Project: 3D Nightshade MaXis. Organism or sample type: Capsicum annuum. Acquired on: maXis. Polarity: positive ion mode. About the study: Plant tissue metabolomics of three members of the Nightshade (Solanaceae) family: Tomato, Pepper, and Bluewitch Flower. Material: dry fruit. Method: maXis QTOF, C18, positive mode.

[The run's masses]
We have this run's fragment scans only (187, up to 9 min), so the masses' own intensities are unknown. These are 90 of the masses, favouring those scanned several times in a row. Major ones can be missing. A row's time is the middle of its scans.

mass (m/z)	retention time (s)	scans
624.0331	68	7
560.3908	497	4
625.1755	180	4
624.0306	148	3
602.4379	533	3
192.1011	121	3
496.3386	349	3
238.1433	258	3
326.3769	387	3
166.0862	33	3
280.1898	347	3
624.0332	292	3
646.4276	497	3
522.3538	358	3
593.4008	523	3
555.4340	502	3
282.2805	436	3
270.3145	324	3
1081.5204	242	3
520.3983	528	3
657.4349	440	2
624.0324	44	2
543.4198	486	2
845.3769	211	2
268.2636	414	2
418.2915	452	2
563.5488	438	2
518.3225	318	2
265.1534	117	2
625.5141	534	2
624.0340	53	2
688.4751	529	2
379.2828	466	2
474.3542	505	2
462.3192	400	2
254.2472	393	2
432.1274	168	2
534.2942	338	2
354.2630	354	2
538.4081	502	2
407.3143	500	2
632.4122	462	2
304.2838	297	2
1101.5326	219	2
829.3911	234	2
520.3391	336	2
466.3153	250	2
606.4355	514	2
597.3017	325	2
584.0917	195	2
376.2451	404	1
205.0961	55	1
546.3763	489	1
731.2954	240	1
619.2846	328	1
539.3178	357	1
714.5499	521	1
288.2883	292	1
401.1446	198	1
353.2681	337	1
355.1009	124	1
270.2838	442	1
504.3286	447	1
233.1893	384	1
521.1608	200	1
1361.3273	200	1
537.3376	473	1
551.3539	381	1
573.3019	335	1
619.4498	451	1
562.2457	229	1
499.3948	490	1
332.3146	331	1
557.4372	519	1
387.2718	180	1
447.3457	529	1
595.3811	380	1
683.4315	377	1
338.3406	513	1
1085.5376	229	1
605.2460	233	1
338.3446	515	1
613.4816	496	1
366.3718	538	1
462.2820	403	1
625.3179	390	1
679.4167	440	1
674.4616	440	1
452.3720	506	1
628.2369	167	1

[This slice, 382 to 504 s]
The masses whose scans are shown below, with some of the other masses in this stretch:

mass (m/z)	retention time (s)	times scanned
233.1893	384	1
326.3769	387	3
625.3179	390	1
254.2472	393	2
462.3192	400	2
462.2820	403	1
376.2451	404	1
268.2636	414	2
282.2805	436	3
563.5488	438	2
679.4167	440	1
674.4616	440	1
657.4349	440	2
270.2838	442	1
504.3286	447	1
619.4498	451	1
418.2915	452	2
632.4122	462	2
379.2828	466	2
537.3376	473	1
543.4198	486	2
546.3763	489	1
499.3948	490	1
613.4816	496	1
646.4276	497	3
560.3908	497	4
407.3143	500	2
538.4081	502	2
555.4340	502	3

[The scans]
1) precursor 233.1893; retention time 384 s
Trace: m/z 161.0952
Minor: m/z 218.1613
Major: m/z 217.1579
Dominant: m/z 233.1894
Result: C16H25O+; most likely C16H24O as [M+H]+. No structure assigned.
Ranked candidates for C16H24O [M+H]+: 1-(3,5-ditert-butylphenyl)ethanone, CC(=O)c1cc(C(C)(C)C)cc(C(C)(C)C)c1: 0.11; p-Octylacetophenone, CCCCCCCCc1ccc(C(C)=O)cc1: 0.04; other: 0.85
Annotated peaks: m/z 233.1894 C16H25O+ (precursor); m/z 217.1579 C15H21O+ (loss of CH4); m/z 161.0952 C11H13O+ (loss of C5H12)

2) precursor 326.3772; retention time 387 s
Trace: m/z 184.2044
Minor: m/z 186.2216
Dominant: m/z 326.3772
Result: Tentatively Didecyl-dimethylammonium, CCCCCCCCCC[N+](C)(C)CCCCCCCCCC or a related isomer (C22H48N, [M]+). Class: Organonitrogen compounds. A better scan would help confirm this.
Annotated peaks: m/z 326.3772 C22H48N+ (precursor); m/z 186.2216 C12H28N+; m/z 184.2044 C12H26N+

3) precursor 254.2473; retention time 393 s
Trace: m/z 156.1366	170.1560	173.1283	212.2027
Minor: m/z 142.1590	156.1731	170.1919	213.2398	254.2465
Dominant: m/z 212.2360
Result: C16H32NO+; most likely C16H31NO as [M+H]+. No structure assigned.
Annotated peaks: m/z 254.2465 C16H32NO+ (precursor); m/z 212.2360 C14H30N+ (loss of C2H2O); m/z 156.1731 C10H22N+ (loss of C6H10O); m/z 156.1366 C9H18NO+ (loss of C7H14); m/z 142.1590 C9H20N+

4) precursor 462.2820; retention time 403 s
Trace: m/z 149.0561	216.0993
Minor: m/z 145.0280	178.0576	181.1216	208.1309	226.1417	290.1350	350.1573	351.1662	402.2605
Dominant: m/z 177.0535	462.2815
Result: Tentative formulas, best first: C24H41NNaO6+, score 0.08. Neutral losses: C2H4O2 to 402.2605.

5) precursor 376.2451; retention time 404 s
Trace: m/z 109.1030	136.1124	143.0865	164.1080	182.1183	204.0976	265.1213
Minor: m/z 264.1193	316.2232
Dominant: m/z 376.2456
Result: C20H35NNaO4+; most likely C20H35NO4 as [M+Na]+. No structure assigned.
Annotated peaks: m/z 376.2456 C20H35NNaO4+ (precursor); m/z 316.2232 C18H31NNaO2+ (loss of C2H4O2); m/z 264.1193 C12H19NNaO4+; m/z 204.0976 C10H15NNaO2+; m/z 182.1183 C10H16NO2+; m/z 136.1124 C9H14N+

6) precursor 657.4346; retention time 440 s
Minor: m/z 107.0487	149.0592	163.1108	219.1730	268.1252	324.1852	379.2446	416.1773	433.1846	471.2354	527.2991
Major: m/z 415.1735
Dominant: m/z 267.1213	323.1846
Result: Tentatively CC(C)(C)c1cc(CCC(=O)OCC(CO)(CO)COC(=O)CCc2cc(C(C)(C)C)c(O)c(C(C)(C)C)c2)cc(C(C)(C)C)c1O (C39H60O8, [M+H]+).
Ranked candidates for C39H60O8 [M+H]+: CC(C)(C)c1cc(CCC(=O)OCC(CO)(CO)COC(=O)CCc2cc(C(C)(C)C)c(O)c(C(C)(C)C)c2)cc(C(C)(C)C)c1O: 0.65; CC(C)(C)c1cc(CCC(=O)OCC(C)(COC(=O)CCc2cc(C(C)(C)C)c(O)c(C(C)(C)C)c2)C(O)O)cc(C(C)(C)C)c1O: 0.07; other: 0.28
Annotated peaks: m/z 527.2991 C31H43O7+; m/z 471.2354 C27H35O7+; m/z 433.1846 C23H29O8+; m/z 415.1735 C23H27O7+; m/z 379.2446 C22H35O5+; m/z 323.1846 C18H27O5+; m/z 267.1213 C14H19O5+; m/z 219.1730 C15H23O+; m/z 163.1108 C11H15O+; m/z 149.0592 C9H9O2+; m/z 107.0487 C7H7O+

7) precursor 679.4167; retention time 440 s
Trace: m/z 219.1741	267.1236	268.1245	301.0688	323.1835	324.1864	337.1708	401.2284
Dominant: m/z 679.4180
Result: Appears at about the same time as scan 6, and the two masses fit one molecule, C39H60O8, as [M+H]+ there and [M+Na]+ here. Tentatively CC(C)(C)c1cc(CCC(=O)OCC(CO)(CO)COC(=O)CCc2cc(C(C)(C)C)c(O)c(C(C)(C)C)c2)cc(C(C)(C)C)c1O (C39H60O8, [M+Na]+).
Ranked candidates for C39H60O8 [M+Na]+: CC(C)(C)c1cc(CCC(=O)OCC(CO)(CO)COC(=O)CCc2cc(C(C)(C)C)c(O)c(C(C)(C)C)c2)cc(C(C)(C)C)c1O: 0.59; other: 0.41
Annotated peaks: m/z 679.4180 C39H60NaO8+ (precursor); m/z 267.1236 C14H19O5+; m/z 219.1741 C15H23O+

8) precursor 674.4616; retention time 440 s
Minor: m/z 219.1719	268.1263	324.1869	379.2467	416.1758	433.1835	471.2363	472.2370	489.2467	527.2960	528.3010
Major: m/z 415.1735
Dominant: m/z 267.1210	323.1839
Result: Elutes with scan 6, and together they fit one molecule, C39H60O8, as [M+H]+ there and [M+NH4]+ here. [M+NH4]+ of C39H60O8, probably CC(C)(C)c1cc(CCC(=O)OCC(CO)(CO)COC(=O)CCc2cc(C(C)(C)C)c(O)c(C(C)(C)C)c2)cc(C(C)(C)C)c1O. Class: Benzene and substituted derivatives.
Ranked candidates for C39H60O8 [M+NH4]+: CC(C)(C)c1cc(CCC(=O)OCC(CO)(CO)COC(=O)CCc2cc(C(C)(C)C)c(O)c(C(C)(C)C)c2)cc(C(C)(C)C)c1O: 0.75; other: 0.25
Annotated peaks: m/z 489.2467 C27H37O8+; m/z 433.1835 C23H29O8+; m/z 379.2467 C22H35O5+; m/z 323.1839 C18H27O5+; m/z 267.1210 C14H19O5+; m/z 219.1719 C15H23O+

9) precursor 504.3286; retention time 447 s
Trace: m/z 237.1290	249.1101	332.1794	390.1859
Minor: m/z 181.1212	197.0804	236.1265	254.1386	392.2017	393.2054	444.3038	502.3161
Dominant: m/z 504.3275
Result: C27H47NNaO6+; most likely C27H47NO6 as [M+Na]+. No structure assigned.
Annotated peaks: m/z 504.3275 C27H47NNaO6+ (precursor); m/z 444.3038 C25H43NNaO4+ (loss of C2H4O2); m/z 392.2017 C19H31NNaO6+; m/z 390.1859 C19H29NNaO6+; m/z 332.1794 C17H27NNaO4+; m/z 254.1386 C13H20NO4+; m/z 197.0804 C10H13O4+; m/z 181.1212 C11H17O2+

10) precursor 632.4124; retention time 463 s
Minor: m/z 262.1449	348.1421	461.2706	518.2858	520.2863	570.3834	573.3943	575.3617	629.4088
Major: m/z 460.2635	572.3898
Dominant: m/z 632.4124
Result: Tentative composition C34H59NNaO8+.
Annotated peaks: m/z 632.4124 C34H59NNaO8+ (precursor); m/z 572.3898 C32H55NNaO6+ (loss of C2H4O2); m/z 520.2863 C26H43NNaO8+; m/z 460.2635 C24H39NNaO6+; m/z 348.1421 C16H23NNaO6+

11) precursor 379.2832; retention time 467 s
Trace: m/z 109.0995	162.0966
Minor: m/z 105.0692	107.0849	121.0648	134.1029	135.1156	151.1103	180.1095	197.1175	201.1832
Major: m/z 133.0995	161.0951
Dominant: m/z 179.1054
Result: C23H39O4+; most likely C23H38O4 as [M+H]+. No structure assigned.
Ranked candidates for C23H38O4 [M+H]+: CCCCCCCCCCCC(=O)OC1CC(C)(C)C2=CC(=O)OC2(C)C1 (in silico): 0.19; other: 0.81
Annotated peaks: m/z 201.1832 C12H25O2+; m/z 197.1175 C11H17O3+; m/z 179.1054 C11H15O2+; m/z 161.0951 C11H13O+; m/z 151.1103 C10H15O+; m/z 135.1156 C10H15+; m/z 133.0995 C10H13+; m/z 121.0648 C8H9O+; m/z 109.0995 C8H13+; m/z 107.0849 C8H11+; m/z 105.0692 C8H9+

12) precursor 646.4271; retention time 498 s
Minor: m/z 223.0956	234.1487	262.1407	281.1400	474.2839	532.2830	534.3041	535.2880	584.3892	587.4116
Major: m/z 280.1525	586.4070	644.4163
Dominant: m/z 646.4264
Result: C35H61NNaO8+; most likely C35H61NO8 as [M+Na]+. No structure assigned. A better scan would help confirm this.
Annotated peaks: m/z 646.4264 C35H61NNaO8+ (precursor); m/z 534.3041 C27H45NNaO8+; m/z 532.2830 C27H43NNaO8+; m/z 474.2839 C25H41NNaO6+; m/z 234.1487 C14H20NO2+; m/z 223.0956 C12H15O4+

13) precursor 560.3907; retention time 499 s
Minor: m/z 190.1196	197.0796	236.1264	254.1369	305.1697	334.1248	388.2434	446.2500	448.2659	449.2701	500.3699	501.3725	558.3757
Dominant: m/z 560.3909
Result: C31H55NNaO6+; most likely C31H55NO6 as [M+Na]+. No structure assigned.
Annotated peaks: m/z 560.3909 C31H55NNaO6+ (precursor); m/z 500.3699 C29H51NNaO4+ (loss of C2H4O2); m/z 448.2659 C23H39NNaO6+; m/z 446.2500 C23H37NNaO6+; m/z 388.2434 C21H35NNaO4+; m/z 334.1248 C15H21NNaO6+; m/z 305.1697 C16H26NaO4+; m/z 197.0796 C10H13O4+; m/z 190.1196 C10H17NNaO+

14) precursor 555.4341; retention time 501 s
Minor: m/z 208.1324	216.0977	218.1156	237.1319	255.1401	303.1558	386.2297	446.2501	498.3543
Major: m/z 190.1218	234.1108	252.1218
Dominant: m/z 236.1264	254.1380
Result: C31H59N2O6+; most likely C31H55NO6 as [M+NH4]+. No structure assigned. This ion alone may not settle the call.
Annotated peaks: m/z 254.1380 C13H20NO4+; m/z 252.1218 C13H18NO4+; m/z 236.1264 C13H18NO3+; m/z 234.1108 C13H16NO3+; m/z 218.1156 C13H16NO2+; m/z 208.1324 C12H18NO2+; m/z 190.1218 C12H16NO+

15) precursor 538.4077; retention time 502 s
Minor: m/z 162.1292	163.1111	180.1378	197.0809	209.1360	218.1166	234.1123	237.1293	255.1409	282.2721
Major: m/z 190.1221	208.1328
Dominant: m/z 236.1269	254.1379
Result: Elutes with scan 14, and together they fit one molecule, C31H55NO6, as [M+NH4]+ there and [M+H]+ here. So this ion is probably C31H56NO6+.
Annotated peaks: m/z 254.1379 C13H20NO4+; m/z 236.1269 C13H18NO3+; m/z 234.1123 C13H16NO3+; m/z 218.1166 C13H16NO2+; m/z 208.1328 C12H18NO2+; m/z 197.0809 C10H13O4+; m/z 190.1221 C12H16NO+; m/z 180.1378 C11H18NO+; m/z 163.1111 C11H15O+

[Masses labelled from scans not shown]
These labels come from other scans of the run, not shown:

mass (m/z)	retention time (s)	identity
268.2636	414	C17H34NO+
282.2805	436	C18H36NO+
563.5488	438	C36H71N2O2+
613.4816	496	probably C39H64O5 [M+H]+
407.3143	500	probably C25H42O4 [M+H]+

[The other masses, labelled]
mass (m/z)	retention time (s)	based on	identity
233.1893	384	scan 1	probably C16H24O [M+H]+
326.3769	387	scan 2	tentatively Didecyl-dimethylammonium or an isomer, C22H48N [M]+, usually a lab contaminant
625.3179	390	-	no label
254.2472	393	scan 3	probably C16H31NO [M+H]+
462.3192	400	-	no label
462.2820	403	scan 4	no label
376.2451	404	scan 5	probably C20H35NO4 [M+Na]+
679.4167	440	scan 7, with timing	probably [M+Na]+ of the molecule that gives 674.4616 (C39H60O8), usually a lab contaminant
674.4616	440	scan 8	likely CC(C)(C)c1cc(CCC(=O)OCC(CO)(CO)COC(=O)CCc2cc(C(C)(C)C)c(O)c(C(C)(C)C)c2)cc(C(C)(C)C)c1O, C39H60O8 [M+NH4]+, usually a lab contaminant
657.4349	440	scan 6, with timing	probably [M+H]+ of the molecule that gives 674.4616 (C39H60O8), usually a lab contaminant
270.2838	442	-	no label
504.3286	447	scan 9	probably C27H47NO6 [M+Na]+
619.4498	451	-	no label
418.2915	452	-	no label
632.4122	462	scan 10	tentatively C34H59NNaO8+
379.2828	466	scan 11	probably C23H38O4 [M+H]+
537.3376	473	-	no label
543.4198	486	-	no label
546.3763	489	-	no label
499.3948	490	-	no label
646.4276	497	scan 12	probably C35H61NO8 [M+Na]+
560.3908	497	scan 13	probably C31H55NO6 [M+Na]+
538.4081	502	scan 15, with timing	probably [M+H]+ of the molecule that gives 555.4340 (C31H55NO6)
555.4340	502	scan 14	probably C31H55NO6 [M+NH4]+

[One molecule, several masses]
- At 440 s, 3 masses probably come from one molecule, likely CC(C)(C)c1cc(CCC(=O)OCC(CO)(CO)COC(=O)CCc2cc(C(C)(C)C)c(O)c(C(C)(C)C)c2)cc(C(C)(C)C)c1O (C39H60O8), usually a lab contaminant: 674.4616 [M+NH4]+, 657.4349 [M+H]+ and 679.4167 [M+Na]+.
- At 502 s, 2 masses probably come from one molecule, C31H55NO6: 555.4340 [M+NH4]+ and 538.4081 [M+H]+.